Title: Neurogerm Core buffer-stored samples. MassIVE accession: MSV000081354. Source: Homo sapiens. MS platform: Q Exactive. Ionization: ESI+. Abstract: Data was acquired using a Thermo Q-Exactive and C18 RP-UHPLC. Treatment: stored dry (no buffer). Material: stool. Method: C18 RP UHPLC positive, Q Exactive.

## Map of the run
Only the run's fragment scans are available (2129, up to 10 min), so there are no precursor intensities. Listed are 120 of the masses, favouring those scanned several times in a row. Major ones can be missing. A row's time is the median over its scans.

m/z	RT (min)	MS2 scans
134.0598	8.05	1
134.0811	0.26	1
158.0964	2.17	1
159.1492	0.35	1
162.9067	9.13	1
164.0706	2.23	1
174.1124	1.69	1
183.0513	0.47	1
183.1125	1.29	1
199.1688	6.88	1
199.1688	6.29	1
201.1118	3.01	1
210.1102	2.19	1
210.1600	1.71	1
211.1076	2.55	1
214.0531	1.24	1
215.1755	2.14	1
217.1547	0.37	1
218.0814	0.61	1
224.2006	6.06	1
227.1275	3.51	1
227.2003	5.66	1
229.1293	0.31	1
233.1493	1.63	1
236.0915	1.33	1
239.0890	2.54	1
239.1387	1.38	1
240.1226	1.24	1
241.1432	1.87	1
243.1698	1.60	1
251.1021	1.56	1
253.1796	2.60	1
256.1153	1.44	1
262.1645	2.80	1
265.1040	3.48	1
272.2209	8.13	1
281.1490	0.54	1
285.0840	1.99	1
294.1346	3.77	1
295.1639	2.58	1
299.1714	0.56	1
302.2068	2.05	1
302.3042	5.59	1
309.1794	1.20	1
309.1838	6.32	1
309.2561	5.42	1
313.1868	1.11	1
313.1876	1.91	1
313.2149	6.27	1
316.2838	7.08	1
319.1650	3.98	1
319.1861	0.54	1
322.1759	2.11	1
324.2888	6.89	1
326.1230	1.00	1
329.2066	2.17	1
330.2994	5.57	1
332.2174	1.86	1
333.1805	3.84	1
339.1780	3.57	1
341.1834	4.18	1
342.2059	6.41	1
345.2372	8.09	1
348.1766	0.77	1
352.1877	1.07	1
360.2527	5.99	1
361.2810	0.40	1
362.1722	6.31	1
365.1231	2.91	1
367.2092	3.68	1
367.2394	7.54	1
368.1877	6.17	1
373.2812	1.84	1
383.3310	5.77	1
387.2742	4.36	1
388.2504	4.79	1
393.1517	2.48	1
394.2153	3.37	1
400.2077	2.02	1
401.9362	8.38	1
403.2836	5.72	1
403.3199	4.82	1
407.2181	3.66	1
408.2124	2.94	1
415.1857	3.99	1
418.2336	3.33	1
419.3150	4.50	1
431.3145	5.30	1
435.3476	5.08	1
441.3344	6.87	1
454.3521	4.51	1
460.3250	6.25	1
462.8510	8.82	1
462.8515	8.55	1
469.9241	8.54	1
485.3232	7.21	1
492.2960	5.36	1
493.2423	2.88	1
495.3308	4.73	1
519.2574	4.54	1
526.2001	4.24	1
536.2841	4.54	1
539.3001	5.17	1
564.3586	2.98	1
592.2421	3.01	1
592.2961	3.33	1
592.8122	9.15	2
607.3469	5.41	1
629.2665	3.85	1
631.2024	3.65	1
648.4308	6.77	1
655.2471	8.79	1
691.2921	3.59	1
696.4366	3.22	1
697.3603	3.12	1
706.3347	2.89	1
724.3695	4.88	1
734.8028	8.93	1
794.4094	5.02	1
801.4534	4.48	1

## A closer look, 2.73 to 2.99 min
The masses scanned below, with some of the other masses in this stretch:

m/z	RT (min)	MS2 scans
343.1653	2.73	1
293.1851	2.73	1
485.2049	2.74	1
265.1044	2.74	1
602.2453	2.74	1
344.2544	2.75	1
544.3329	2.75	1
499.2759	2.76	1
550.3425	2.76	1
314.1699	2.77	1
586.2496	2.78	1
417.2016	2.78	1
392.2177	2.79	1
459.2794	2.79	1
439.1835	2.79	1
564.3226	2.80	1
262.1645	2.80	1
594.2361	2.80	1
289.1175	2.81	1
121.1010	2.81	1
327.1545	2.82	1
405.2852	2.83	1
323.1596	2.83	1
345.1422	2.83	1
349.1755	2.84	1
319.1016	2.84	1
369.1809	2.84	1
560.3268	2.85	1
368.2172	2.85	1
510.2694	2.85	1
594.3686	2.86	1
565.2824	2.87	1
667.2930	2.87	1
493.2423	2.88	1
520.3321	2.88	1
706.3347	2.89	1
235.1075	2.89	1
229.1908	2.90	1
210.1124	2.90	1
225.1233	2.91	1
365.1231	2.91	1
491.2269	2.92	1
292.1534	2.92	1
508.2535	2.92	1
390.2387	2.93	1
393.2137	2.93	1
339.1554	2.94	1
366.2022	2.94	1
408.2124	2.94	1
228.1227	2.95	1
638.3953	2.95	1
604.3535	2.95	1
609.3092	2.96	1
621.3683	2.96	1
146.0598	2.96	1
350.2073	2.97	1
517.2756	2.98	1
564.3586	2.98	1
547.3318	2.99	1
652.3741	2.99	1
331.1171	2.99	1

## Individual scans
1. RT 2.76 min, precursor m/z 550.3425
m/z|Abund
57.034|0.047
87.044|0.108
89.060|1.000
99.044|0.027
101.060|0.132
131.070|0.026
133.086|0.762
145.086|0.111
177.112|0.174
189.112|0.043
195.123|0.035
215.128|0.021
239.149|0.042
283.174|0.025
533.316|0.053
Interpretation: Tentatively OCCOCCOCCOCC(COCCOCCO)(COCCOCCO)COCCOCCO or a related isomer (C23H48O13, [M+NH4]+). Confidence 0.52.
Annotated peaks: m/z 57.034 C3H5O+ | m/z 87.044 C4H7O2+ | m/z 89.060 C4H9O2+ | m/z 101.060 C5H9O2+ | m/z 133.086 C6H13O3+ | m/z 145.086 C7H13O3+ | m/z 177.112 C8H17O4+ | m/z 189.112 C9H17O4+ | m/z 239.149 C10H23O6+ | m/z 533.316 C23H49O13+ (loss of NH3)

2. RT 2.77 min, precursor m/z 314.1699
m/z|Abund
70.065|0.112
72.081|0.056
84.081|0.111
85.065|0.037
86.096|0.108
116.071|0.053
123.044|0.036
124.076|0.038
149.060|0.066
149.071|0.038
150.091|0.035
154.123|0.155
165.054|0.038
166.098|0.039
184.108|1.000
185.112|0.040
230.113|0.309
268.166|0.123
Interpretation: Best ion formula, uncertain: C14H24N3O5+. Confidence 0.57.
Annotated peaks: m/z 70.065 C4H8N+ | m/z 72.081 C4H10N+ | m/z 84.081 C5H10N+ | m/z 86.096 C5H12N+ | m/z 116.071 C5H10NO2+ | m/z 149.060 C9H9O2+ | m/z 154.123 C9H16NO+ | m/z 184.108 C8H14N3O2+ | m/z 230.113 C9H16N3O4+ (loss of C5H8O) | m/z 268.166 C13H22N3O3+ (loss of CH2O2)

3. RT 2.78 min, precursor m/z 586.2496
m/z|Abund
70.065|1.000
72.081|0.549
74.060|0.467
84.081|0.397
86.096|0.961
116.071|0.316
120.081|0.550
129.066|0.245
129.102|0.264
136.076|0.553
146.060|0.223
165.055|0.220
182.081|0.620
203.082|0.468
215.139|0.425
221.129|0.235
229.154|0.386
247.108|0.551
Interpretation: By mass alone: 136.076 C8H10NO+, 129.102 C6H13N2O+, 129.066 C5H9N2O2+, 120.081 C8H10N+, 116.071 C5H10NO2+, 86.096 C5H12N+, 84.081 C5H10N+, 74.060 C3H8NO+, 72.081 C4H10N+, 70.065 C4H8N+. Commonly read as 136.076 (tyrosine immonium), 120.081 (phenylalanine immonium), 86.096 (leucine or isoleucine immonium), though other structures fit.

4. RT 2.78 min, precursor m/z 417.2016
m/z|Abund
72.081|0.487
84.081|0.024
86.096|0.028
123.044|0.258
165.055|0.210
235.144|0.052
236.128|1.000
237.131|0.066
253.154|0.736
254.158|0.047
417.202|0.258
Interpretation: C22H29N2O6+; most likely C22H28N2O6 as [M+H]+. No structure assigned. Confidence 0.99. Likely class: Phenols.
Annotated peaks: m/z 72.081 C4H10N+ | m/z 123.044 C7H7O2+ | m/z 165.055 C9H9O3+ | m/z 235.144 C13H19N2O2+ | m/z 236.128 C13H18NO3+ | m/z 253.154 C13H21N2O3+ | m/z 417.202 C22H29N2O6+ precursor
Ranked candidates for C22H28N2O6 [M+H]+: O=C(CCc1ccc(O)c(O)c1)NCCCCNC(=O)CCc1ccc(O)c(O)c1 (in silico) 0.20 | O=C(CCc1ccc(O)cc1O)NCCCCNC(=O)CCc1ccc(O)cc1O 0.04 | other 0.76

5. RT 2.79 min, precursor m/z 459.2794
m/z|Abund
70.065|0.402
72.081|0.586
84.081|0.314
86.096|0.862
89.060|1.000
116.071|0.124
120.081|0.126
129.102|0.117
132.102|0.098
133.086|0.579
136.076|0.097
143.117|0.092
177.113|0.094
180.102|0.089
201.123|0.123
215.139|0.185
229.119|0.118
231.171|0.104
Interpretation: C21H39N4O7+; most likely C21H38N4O7 as [M+H]+. No structure assigned. Confidence 0.90.
Annotated peaks: m/z 70.065 C4H8N+ | m/z 72.081 C4H10N+ | m/z 84.081 C5H10N+ | m/z 86.096 C5H12N+ | m/z 89.060 C4H9O2+ | m/z 116.071 C5H10NO2+ | m/z 120.081 C8H10N+ | m/z 129.102 C6H13N2O+ | m/z 132.102 C6H14NO2+ | m/z 133.086 C6H13O3+ | m/z 136.076 C8H10NO+ | m/z 143.117 C7H15N2O+ | m/z 180.102 C10H14NO2+ | m/z 201.123 C9H17N2O3+ | m/z 215.139 C10H19N2O3+ | m/z 229.119 C10H17N2O4+ | m/z 231.171 C11H23N2O3+

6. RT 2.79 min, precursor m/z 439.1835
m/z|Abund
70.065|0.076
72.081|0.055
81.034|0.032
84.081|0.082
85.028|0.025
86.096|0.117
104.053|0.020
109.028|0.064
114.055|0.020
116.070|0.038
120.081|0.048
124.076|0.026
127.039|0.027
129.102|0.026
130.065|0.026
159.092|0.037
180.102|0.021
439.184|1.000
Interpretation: Appears at about the same time as scan 4, and together they fit one molecule, C22H28N2O6, as [M+H]+ there and [M+Na]+ here. So this ion is probably C22H28N2NaO6+.
Annotated peaks: m/z 70.065 C4H8N+ | m/z 72.081 C4H10N+ | m/z 81.034 C5H5O+ | m/z 84.081 C5H10N+ | m/z 85.028 C4H5O2+ | m/z 86.096 C5H12N+ | m/z 109.028 C6H5O2+ | m/z 114.055 C5H8NO2+ | m/z 116.070 C5H10NO2+ | m/z 120.081 C8H10N+ | m/z 124.076 C7H10NO+ | m/z 127.039 C6H7O3+ | m/z 129.102 C6H13N2O+ | m/z 130.065 C9H8N+ | m/z 159.092 C10H11N2+ | m/z 180.102 C10H14NO2+ | m/z 439.184 C22H28N2NaO6+ precursor

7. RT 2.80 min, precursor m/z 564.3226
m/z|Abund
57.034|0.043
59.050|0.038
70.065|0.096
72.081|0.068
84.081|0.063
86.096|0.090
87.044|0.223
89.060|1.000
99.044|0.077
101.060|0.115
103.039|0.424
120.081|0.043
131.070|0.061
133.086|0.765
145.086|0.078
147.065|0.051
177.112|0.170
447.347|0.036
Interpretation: C23H50NO14+; most likely C23H46O14 as [M+NH4]+. No structure assigned. Confidence 0.97. Likely class: Glycerolipids.
Annotated peaks: m/z 57.034 C3H5O+ | m/z 87.044 C4H7O2+ | m/z 89.060 C4H9O2+ | m/z 99.044 C5H7O2+ | m/z 101.060 C5H9O2+ | m/z 103.039 C4H7O3+ | m/z 131.070 C6H11O3+ | m/z 133.086 C6H13O3+ | m/z 145.086 C7H13O3+ | m/z 147.065 C6H11O4+ | m/z 177.112 C8H17O4+

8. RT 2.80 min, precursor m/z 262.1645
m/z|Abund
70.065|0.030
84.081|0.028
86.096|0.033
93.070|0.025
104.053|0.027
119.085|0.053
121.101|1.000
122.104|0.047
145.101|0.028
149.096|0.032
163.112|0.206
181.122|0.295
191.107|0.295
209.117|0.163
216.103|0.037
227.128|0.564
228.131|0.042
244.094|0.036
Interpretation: C12H24NO5+; most likely C12H20O5 as [M+NH4]+. No structure assigned. Confidence 0.97.
Annotated peaks: m/z 119.085 C9H11+ | m/z 121.101 C9H13+ | m/z 163.112 C11H15O+ | m/z 181.122 C11H17O2+ | m/z 191.107 C12H15O2+ | m/z 209.117 C12H17O3+ (loss of 2 H2O + NH3) | m/z 227.128 C12H19O4+ (loss of H2O + NH3)

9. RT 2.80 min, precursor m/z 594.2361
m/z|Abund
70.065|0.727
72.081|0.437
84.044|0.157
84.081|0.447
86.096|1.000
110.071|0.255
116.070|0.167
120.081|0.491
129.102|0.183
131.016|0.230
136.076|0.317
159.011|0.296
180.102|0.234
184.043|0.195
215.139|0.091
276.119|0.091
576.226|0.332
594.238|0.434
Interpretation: Mass differences fit H2O to 576.226. By mass alone: 136.076 C8H10NO+, 120.081 C8H10N+, 116.070 C5H10NO2+, 110.071 C5H8N3+, 86.096 C5H12N+, 84.081 C5H10N+, 84.044 C4H6NO+, 72.081 C4H10N+, 70.065 C4H8N+. Commonly read as 136.076 (tyrosine immonium), 120.081 (phenylalanine immonium), 110.071 (histidine immonium), though other structures fit.

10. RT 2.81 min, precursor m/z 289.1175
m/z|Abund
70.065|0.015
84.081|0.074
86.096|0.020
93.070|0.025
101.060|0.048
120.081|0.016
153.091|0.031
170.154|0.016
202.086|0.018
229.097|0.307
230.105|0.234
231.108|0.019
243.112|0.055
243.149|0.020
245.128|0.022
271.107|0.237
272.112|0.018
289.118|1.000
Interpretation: C15H17N2O4+ fits the precursor's mass; [M+H]+ of C15H16N2O4. Structure not assigned.
Annotated peaks: m/z 70.065 C4H8N+ | m/z 84.081 C5H10N+ | m/z 86.096 C5H12N+ | m/z 93.070 C7H9+ | m/z 101.060 C5H9O2+ | m/z 120.081 C8H10N+ | m/z 153.091 C9H13O2+ | m/z 202.086 C12H12NO2+ (loss of C3H5NO2) | m/z 229.097 C13H13N2O2+ (loss of C2H4O2) | m/z 230.105 C13H14N2O2+• | m/z 243.112 C14H15N2O2+ (loss of CH2O2) | m/z 245.128 C14H17N2O2+ (loss of CO2) | m/z 271.107 C15H15N2O3+ (loss of H2O) | m/z 289.118 C15H17N2O4+ precursor

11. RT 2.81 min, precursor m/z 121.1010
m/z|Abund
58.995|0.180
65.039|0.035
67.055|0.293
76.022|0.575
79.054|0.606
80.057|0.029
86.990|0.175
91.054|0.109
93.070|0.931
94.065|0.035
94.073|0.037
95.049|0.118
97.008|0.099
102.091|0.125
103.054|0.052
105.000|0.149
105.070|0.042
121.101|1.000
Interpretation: Composition C9H13+; not identified further. Confidence 1.00.
Annotated peaks: m/z 67.055 C5H7+ (loss of C4H6) | m/z 79.054 C6H7+ (loss of C3H6) | m/z 91.054 C7H7+ (loss of C2H6) | m/z 93.070 C7H9+ (loss of C2H4) | m/z 105.070 C8H9+ (loss of CH4) | m/z 121.101 C9H13+ precursor
Ranked candidates for C9H14O [M+H-H2O]+: cyclonona-2,6-dien-1-ol, OC1C=CCCC=CCC1 0.08 | nona-1,5,7-trien-4-ol, C=CCC(O)C=CC=CC 0.05 | nona-3,5,7-trien-2-ol, CC=CC=CC=CC(C)O 0.04 | 2-methylocta-3,5,7-trien-2-ol, C=CC=CC=CC(C)(C)O 0.03 | other 0.80

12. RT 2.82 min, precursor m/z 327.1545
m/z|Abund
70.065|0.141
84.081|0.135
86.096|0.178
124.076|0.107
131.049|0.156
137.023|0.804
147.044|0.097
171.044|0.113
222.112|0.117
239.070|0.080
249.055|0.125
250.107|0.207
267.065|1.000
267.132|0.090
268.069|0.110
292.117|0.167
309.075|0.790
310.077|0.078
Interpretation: Mass differences fit H2O + NH3 to 292.117, C8H13NO5 to 124.076. By mass alone: 124.076 C7H10NO+, 86.096 C5H12N+, 84.081 C5H10N+, 70.065 C4H8N+. Commonly read as 86.096 (leucine or isoleucine immonium), though other structures fit.

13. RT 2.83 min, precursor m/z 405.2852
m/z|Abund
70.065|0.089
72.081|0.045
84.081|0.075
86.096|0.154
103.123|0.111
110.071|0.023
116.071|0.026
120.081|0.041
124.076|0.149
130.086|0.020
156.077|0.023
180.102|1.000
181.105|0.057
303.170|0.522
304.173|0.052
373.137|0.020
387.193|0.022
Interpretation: Tentative formulas, best first: C22H37N4O3+, score 0.38. By mass alone: 124.076 C7H10NO+, 103.123 C5H15N2+, 86.096 C5H12N+, 84.081 C5H10N+, 70.065 C4H8N+. Commonly read as 86.096 (leucine or isoleucine immonium), though other structures fit.

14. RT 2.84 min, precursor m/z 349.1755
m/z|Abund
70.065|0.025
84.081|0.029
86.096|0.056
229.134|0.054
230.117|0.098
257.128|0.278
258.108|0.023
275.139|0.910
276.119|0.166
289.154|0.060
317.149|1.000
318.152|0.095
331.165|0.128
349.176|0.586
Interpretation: Composition C18H25N2O5+; not identified further. Confidence 0.99.
Annotated peaks: m/z 86.096 C5H12N+ | m/z 229.134 C14H17N2O+ | m/z 230.117 C14H16NO2+ | m/z 257.128 C15H17N2O2+ (loss of C3H8O3) | m/z 275.139 C15H19N2O3+ (loss of C3H6O2) | m/z 289.154 C16H21N2O3+ (loss of C2H4O2) | m/z 317.149 C17H21N2O4+ (loss of CH4O) | m/z 331.165 C18H23N2O4+ (loss of H2O) | m/z 349.176 C18H25N2O5+ precursor

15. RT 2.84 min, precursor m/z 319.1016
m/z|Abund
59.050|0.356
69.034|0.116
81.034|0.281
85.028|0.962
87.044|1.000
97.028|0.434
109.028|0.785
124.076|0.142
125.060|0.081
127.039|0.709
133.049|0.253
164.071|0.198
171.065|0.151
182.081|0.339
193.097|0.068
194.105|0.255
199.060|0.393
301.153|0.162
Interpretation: Best ion formula, uncertain: C13H19O9+. Confidence 0.53.
Annotated peaks: m/z 59.050 C3H7O+ | m/z 69.034 C4H5O+ | m/z 81.034 C5H5O+ | m/z 85.028 C4H5O2+ | m/z 87.044 C4H7O2+ | m/z 97.028 C5H5O2+ | m/z 109.028 C6H5O2+ | m/z 125.060 C7H9O2+ | m/z 127.039 C6H7O3+ | m/z 133.049 C5H9O4+ | m/z 171.065 C8H11O4+ | m/z 199.060 C9H11O5+

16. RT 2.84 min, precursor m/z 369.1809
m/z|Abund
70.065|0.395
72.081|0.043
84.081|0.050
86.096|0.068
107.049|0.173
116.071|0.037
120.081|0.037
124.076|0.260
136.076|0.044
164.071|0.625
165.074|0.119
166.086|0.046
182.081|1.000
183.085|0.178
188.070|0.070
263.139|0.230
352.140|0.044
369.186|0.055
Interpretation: C21H25N2O4+; most likely C21H24N2O4 as [M+H]+. No structure assigned. Confidence 0.94. Likely class: Carboxylic acids and derivatives.
Annotated peaks: m/z 70.065 C4H8N+ | m/z 72.081 C4H10N+ | m/z 84.081 C5H10N+ | m/z 86.096 C5H12N+ | m/z 107.049 C7H7O+ | m/z 124.076 C7H10NO+ | m/z 136.076 C8H10NO+ | m/z 164.071 C9H10NO2+ | m/z 166.086 C9H12NO2+ | m/z 182.081 C9H12NO3+ | m/z 188.070 C11H10NO2+ | m/z 263.139 C14H19N2O3+
Ranked candidates for C21H24N2O4 [M+H]+: O=C(O)C(Cc1ccccc1)NC(=O)C1CCCN1Cc1ccccc1O (in silico) 0.20 | other 0.80

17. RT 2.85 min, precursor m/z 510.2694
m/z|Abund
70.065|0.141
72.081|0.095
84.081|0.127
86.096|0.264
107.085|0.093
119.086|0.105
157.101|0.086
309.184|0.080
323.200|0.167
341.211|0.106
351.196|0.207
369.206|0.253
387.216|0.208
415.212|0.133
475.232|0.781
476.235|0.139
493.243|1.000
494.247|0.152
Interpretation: Best ion formula, uncertain: C26H40NO9+. This ion alone may not settle the call. Confidence 0.83.
Annotated peaks: m/z 107.085 C8H11+ | m/z 119.086 C9H11+ | m/z 157.101 C12H13+ | m/z 341.211 C22H29O3+ | m/z 351.196 C23H27O3+ | m/z 369.206 C23H29O4+ | m/z 387.216 C23H31O5+ | m/z 415.212 C24H31O6+ | m/z 475.232 C26H35O8+ (loss of H2O + NH3) | m/z 493.243 C26H37O9+ (loss of NH3)

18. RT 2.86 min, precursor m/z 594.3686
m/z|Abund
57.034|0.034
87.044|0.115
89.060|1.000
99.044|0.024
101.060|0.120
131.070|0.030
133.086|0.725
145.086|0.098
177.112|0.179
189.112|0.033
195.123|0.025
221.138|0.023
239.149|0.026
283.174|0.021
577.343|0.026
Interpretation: C25H56NO14+; most likely C25H52O14 as [M+NH4]+. No structure assigned. Confidence 0.97. Likely class: Glycerolipids.
Annotated peaks: m/z 87.044 C4H7O2+ | m/z 89.060 C4H9O2+ | m/z 101.060 C5H9O2+ | m/z 133.086 C6H13O3+ | m/z 145.086 C7H13O3+ | m/z 177.112 C8H17O4+
Ranked candidates for C25H52O14 [M+NH4]+: OCCOCCOCCOCCOCCOCCOCC(O)COCCOCCOCCOCCOCCO (in silico) 0.07 | OCCOCCOCCOCCOCCOCCOCCOCCOCCOCCOCCOCC(O)CO (in silico) 0.05 | COC(O)COCCOCCOCCOCCOCCOCCOCCOCCOCCOCCOCCO 0.04 | OCCOCCOCCOCCOCCOCCOCCOCC(O)COCCOCCOCCOCCO (in silico) 0.03 | other 0.81

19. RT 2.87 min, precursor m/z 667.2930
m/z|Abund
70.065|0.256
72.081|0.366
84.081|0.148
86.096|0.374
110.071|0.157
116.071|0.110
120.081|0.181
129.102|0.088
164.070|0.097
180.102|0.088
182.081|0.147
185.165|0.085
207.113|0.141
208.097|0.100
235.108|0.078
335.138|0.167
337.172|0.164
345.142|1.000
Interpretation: By mass alone: 129.102 C6H13N2O+, 120.081 C8H10N+, 116.071 C5H10NO2+, 110.071 C5H8N3+, 86.096 C5H12N+, 84.081 C5H10N+, 72.081 C4H10N+, 70.065 C4H8N+. Commonly read as 120.081 (phenylalanine immonium), 110.071 (histidine immonium), 86.096 (leucine or isoleucine immonium), though other structures fit.

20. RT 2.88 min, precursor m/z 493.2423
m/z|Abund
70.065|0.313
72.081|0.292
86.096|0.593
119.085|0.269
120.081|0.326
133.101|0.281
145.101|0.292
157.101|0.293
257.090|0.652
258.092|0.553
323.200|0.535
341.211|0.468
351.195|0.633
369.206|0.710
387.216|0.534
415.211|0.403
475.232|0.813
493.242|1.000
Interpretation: Mass differences fit H2O to 475.232. By mass alone: 157.101 C12H13+, 145.101 C11H13+, 133.101 C10H13+, 120.081 C8H10N+, 119.085 C9H11+, 86.096 C5H12N+, 72.081 C4H10N+, 70.065 C4H8N+. Commonly read as 120.081 (phenylalanine immonium), 86.096 (leucine or isoleucine immonium), 70.065 (proline immonium), though other structures fit.

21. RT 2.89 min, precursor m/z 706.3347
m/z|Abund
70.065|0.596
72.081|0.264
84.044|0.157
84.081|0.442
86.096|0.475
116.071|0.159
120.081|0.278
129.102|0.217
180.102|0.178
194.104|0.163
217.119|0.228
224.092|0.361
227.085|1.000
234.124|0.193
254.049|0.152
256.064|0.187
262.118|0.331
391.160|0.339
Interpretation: By mass alone: 120.081 C8H10N+, 116.071 C5H10NO2+, 86.096 C5H12N+, 84.081 C5H10N+, 84.044 C4H6NO+, 72.081 C4H10N+, 70.065 C4H8N+. Commonly read as 120.081 (phenylalanine immonium), 86.096 (leucine or isoleucine immonium), 84.081 (lysine or pipecolate immonium), though other structures fit.

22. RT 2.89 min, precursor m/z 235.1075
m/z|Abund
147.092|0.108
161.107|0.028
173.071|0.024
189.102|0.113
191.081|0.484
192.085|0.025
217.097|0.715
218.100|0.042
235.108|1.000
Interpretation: Composition C12H15N2O3+; not identified further. Confidence 1.00.
Annotated peaks: m/z 147.092 C9H11N2+ (loss of C3H4O3) | m/z 189.102 C11H13N2O+ (loss of CH2O2) | m/z 191.081 C10H11N2O2+ (loss of C2H4O) | m/z 217.097 C12H13N2O2+ (loss of H2O) | m/z 235.108 C12H15N2O3+ precursor

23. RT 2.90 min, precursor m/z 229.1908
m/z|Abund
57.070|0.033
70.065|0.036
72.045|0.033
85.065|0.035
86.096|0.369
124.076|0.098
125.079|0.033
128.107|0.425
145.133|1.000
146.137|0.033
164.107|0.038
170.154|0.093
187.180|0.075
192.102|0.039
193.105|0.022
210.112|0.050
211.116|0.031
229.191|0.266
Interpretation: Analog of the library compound (CCC(=O)NCCCCCNC(C)=O); mass difference +28.0313, +C2H4. Likely C12H24N2O2, observed as [M+H]+. The link is tentative.
Annotated peaks: m/z 70.065 C4H8N+ | m/z 72.045 C3H6NO+ | m/z 85.065 C5H9O+ | m/z 86.096 C5H12N+ | m/z 124.076 C7H10NO+ | m/z 128.107 C7H14NO+ | m/z 145.133 C7H17N2O+ (loss of C5H8O) | m/z 170.154 C10H20NO+ (loss of C2H5NO) | m/z 187.180 C10H23N2O+ (loss of C2H2O) | m/z 229.191 C12H25N2O2+ precursor

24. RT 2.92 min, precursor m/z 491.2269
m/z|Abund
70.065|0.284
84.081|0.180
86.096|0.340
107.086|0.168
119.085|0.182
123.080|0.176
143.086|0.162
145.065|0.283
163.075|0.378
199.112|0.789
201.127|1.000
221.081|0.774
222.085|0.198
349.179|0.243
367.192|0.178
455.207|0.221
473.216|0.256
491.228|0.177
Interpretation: Mass differences fit H2O to 473.216, 2 H2O to 455.207. By mass alone: 143.086 C11H11+, 123.080 C8H11O+, 119.085 C9H11+, 107.086 C8H11+, 86.096 C5H12N+, 84.081 C5H10N+, 70.065 C4H8N+. Commonly read as 86.096 (leucine or isoleucine immonium), 84.081 (lysine or pipecolate immonium), 70.065 (proline immonium), though other structures fit.

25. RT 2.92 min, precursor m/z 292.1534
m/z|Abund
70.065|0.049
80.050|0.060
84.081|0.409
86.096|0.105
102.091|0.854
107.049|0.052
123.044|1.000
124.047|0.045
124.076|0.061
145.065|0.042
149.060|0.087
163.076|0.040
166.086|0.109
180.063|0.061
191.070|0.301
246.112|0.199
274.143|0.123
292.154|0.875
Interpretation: Composition C16H22NO4+; not identified further. Confidence 0.99.
Annotated peaks: m/z 70.065 C4H8N+ | m/z 80.050 C5H6N+ | m/z 84.081 C5H10N+ | m/z 86.096 C5H12N+ | m/z 102.091 C5H12NO+ | m/z 107.049 C7H7O+ | m/z 123.044 C7H7O2+ | m/z 124.076 C7H10NO+ | m/z 145.065 C10H9O+ | m/z 149.060 C9H9O2+ | m/z 163.076 C10H11O2+ | m/z 166.086 C9H12NO2+ | m/z 191.070 C11H11O3+ | m/z 246.112 C14H16NO3+ (loss of C2H6O) | m/z 274.143 C16H20NO3+ (loss of H2O) | m/z 292.154 C16H22NO4+ precursor

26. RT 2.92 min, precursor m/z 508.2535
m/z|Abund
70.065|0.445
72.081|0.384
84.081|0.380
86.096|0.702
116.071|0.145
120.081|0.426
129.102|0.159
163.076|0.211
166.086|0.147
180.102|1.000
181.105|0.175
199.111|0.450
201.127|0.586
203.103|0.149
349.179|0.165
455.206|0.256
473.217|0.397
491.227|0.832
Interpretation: Best ion formula, uncertain: C26H38NO9+. Confidence 0.80.
Annotated peaks: m/z 163.076 C10H11O2+ | m/z 166.086 C9H12NO2+ | m/z 180.102 C10H14NO2+ | m/z 199.111 C14H15O+ | m/z 201.127 C14H17O+ | m/z 349.179 C23H25O3+ | m/z 455.206 C26H31O7+ (loss of 2 H2O + NH3) | m/z 473.217 C26H33O8+ (loss of H2O + NH3) | m/z 491.227 C26H35O9+ (loss of NH3)

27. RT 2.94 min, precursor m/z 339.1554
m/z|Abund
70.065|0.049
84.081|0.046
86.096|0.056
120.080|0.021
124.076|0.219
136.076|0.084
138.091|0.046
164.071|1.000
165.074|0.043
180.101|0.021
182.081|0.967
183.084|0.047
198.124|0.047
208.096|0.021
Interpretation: Tentative formulas, best first: C16H23N2O6+, score 0.69. The first would be C16H22N2O6 as [M+H]+. If C16H23N2O6+: assigned product ions: 182.081 C9H12NO3+, 164.071 C9H10NO2+, 138.091 C8H12NO+, 136.076 C8H10NO+, 124.076 C7H10NO+, 86.096 C5H12N+, 84.081 C5H10N+, 70.065 C4H8N+.

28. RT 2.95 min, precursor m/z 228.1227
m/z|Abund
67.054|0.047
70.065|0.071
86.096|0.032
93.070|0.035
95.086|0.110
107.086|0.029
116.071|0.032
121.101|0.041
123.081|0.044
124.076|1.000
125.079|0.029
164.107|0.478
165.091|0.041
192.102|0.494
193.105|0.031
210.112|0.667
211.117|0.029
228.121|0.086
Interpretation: Composition C11H18NO4+; not identified further. Confidence 0.99.
Annotated peaks: m/z 67.054 C5H7+ | m/z 70.065 C4H8N+ | m/z 95.086 C7H11+ | m/z 121.101 C9H13+ | m/z 123.081 C8H11O+ | m/z 124.076 C7H10NO+ | m/z 164.107 C10H14NO+ (loss of CH2O2 + H2O) | m/z 165.091 C10H13O2+ (loss of CH5NO2) | m/z 192.102 C11H14NO2+ (loss of 2 H2O) | m/z 210.112 C11H16NO3+ (loss of H2O) | m/z 228.121 C11H18NO4+ precursor

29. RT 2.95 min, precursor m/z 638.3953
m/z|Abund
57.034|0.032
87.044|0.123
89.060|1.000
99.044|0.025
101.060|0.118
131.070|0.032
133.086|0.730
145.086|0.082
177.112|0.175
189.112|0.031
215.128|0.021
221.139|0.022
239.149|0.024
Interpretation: C27H60NO15+; most likely C27H56O15 as [M+NH4]+. No structure assigned. Confidence 0.96.
Annotated peaks: m/z 87.044 C4H7O2+ | m/z 89.060 C4H9O2+ | m/z 101.060 C5H9O2+ | m/z 133.086 C6H13O3+ | m/z 145.086 C7H13O3+ | m/z 177.112 C8H17O4+
Ranked candidates for C27H56O15 [M+NH4]+: OCCOCCOCCOCCOCCOCCOCCOCCOCCOCCOCCOCOCCOCCO 0.11 | OCCOCCOCCOCCOCCOCCOCC(O)COCCOCCOCCOCCOCCOCCO (in silico) 0.10 | other 0.79

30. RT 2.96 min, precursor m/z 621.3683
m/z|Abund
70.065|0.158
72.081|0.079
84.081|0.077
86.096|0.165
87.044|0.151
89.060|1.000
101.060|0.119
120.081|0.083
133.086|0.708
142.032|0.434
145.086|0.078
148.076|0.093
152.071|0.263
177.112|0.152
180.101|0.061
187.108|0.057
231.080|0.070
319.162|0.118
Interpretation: Comes out with scan 29, and together they fit one molecule, C27H56O15, as [M+NH4]+ there and [M+H]+ here. Going by this scan only: By mass alone: 152.071 C8H10NO2+, 133.086 C6H13O3+, 120.081 C8H10N+, 101.060 C5H9O2+, 89.060 C4H9O2+, 87.044 C4H7O2+, 86.096 C5H12N+, 84.081 C5H10N+, 72.081 C4H10N+, 70.065 C4H8N+. Commonly read as 133.086 (polyethylene glycol unit), 89.060 (polyethylene glycol unit), 86.096 (leucine or isoleucine immonium), though other structures fit.

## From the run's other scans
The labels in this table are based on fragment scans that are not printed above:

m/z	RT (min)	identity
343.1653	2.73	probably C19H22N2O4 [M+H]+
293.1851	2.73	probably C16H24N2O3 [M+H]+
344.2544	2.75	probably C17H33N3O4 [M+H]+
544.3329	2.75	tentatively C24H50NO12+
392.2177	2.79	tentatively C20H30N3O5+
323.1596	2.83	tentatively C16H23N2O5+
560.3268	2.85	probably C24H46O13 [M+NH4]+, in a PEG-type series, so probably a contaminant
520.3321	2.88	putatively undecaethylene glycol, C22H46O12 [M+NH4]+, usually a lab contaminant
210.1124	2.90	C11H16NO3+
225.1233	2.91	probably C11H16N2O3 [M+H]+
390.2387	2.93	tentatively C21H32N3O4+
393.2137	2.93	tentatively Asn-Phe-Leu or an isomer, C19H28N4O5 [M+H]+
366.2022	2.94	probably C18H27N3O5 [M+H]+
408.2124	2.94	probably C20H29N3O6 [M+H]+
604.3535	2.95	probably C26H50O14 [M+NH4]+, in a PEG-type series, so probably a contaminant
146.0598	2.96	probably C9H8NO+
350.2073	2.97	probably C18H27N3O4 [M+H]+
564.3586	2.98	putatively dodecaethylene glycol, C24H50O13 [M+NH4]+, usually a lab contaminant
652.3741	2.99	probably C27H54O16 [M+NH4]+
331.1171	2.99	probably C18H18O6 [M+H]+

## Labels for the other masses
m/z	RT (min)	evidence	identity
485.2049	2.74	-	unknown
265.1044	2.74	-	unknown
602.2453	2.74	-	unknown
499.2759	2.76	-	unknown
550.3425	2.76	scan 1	tentatively OCCOCCOCCOCC(COCCOCCO)(COCCOCCO)COCCOCCO or an isomer, C23H48O13 [M+NH4]+, usually a lab contaminant
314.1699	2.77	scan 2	tentatively C14H24N3O5+
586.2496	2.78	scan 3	unknown
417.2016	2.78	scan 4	probably C22H28N2O6 [M+H]+
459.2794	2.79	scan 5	probably C21H38N4O7 [M+H]+
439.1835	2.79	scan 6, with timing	probably [M+Na]+ of the molecule that gives 417.2016 (C22H28N2O6)
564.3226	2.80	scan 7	probably C23H46O14 [M+NH4]+
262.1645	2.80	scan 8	probably C12H20O5 [M+NH4]+
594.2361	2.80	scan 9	unknown
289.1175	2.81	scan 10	probably C15H16N2O4 [M+H]+
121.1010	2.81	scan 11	C9H13+
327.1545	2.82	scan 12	unknown
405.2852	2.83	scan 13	unknown
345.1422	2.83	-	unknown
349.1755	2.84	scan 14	C18H25N2O5+
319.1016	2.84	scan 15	tentatively C13H19O9+
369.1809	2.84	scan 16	probably C21H24N2O4 [M+H]+
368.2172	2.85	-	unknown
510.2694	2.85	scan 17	tentatively C26H40NO9+
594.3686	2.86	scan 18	probably C25H52O14 [M+NH4]+, in a PEG-type series, so probably a contaminant
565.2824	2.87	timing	probably [M+Na]+ of the molecule that gives 560.3268 (C24H46O13), in a PEG-type series, so probably a contaminant
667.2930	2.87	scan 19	unknown
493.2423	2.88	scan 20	unknown
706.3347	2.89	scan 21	unknown
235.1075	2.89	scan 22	C12H15N2O3+
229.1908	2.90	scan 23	probably C12H24N2O2 [M+H]+
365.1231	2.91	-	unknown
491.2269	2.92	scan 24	unknown
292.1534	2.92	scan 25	C16H22NO4+
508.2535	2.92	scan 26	tentatively C26H38NO9+
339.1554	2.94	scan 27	unknown
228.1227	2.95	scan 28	C11H18NO4+
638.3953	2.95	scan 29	probably C27H56O15 [M+NH4]+, in a PEG-type series, so probably a contaminant
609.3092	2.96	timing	probably [M+Na]+ of the molecule that gives 604.3535 (C26H50O14), in a PEG-type series, so probably a contaminant
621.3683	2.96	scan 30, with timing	probably [M+H]+ of the molecule that gives 638.3953 (C27H56O15), in a PEG-type series, so probably a contaminant
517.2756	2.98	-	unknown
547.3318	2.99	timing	probably [M+H]+ of the molecule that gives 564.3586 (putatively dodecaethylene glycol), usually a lab contaminant

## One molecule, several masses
- At 2.78 min, 2 masses probably come from one molecule, C22H28N2O6: 417.2016 [M+H]+ and 439.1835 [M+Na]+.
- At 2.85 min, 2 masses probably come from one molecule, C24H46O13, in a PEG-type series, so probably a contaminant: 560.3268 [M+NH4]+ and 565.2824 [M+Na]+.
- At 2.95 min, 2 masses probably come from one molecule, C27H56O15, in a PEG-type series, so probably a contaminant: 638.3953 [M+NH4]+ and 621.3683 [M+H]+.
- At 2.95 min, 2 masses probably come from one molecule, C26H50O14, in a PEG-type series, so probably a contaminant: 604.3535 [M+NH4]+ and 609.3092 [M+Na]+.
- At 2.98 min, 2 masses probably come from one molecule, putatively dodecaethylene glycol (C24H50O13), usually a lab contaminant: 564.3586 [M+NH4]+ and 547.3318 [M+H]+.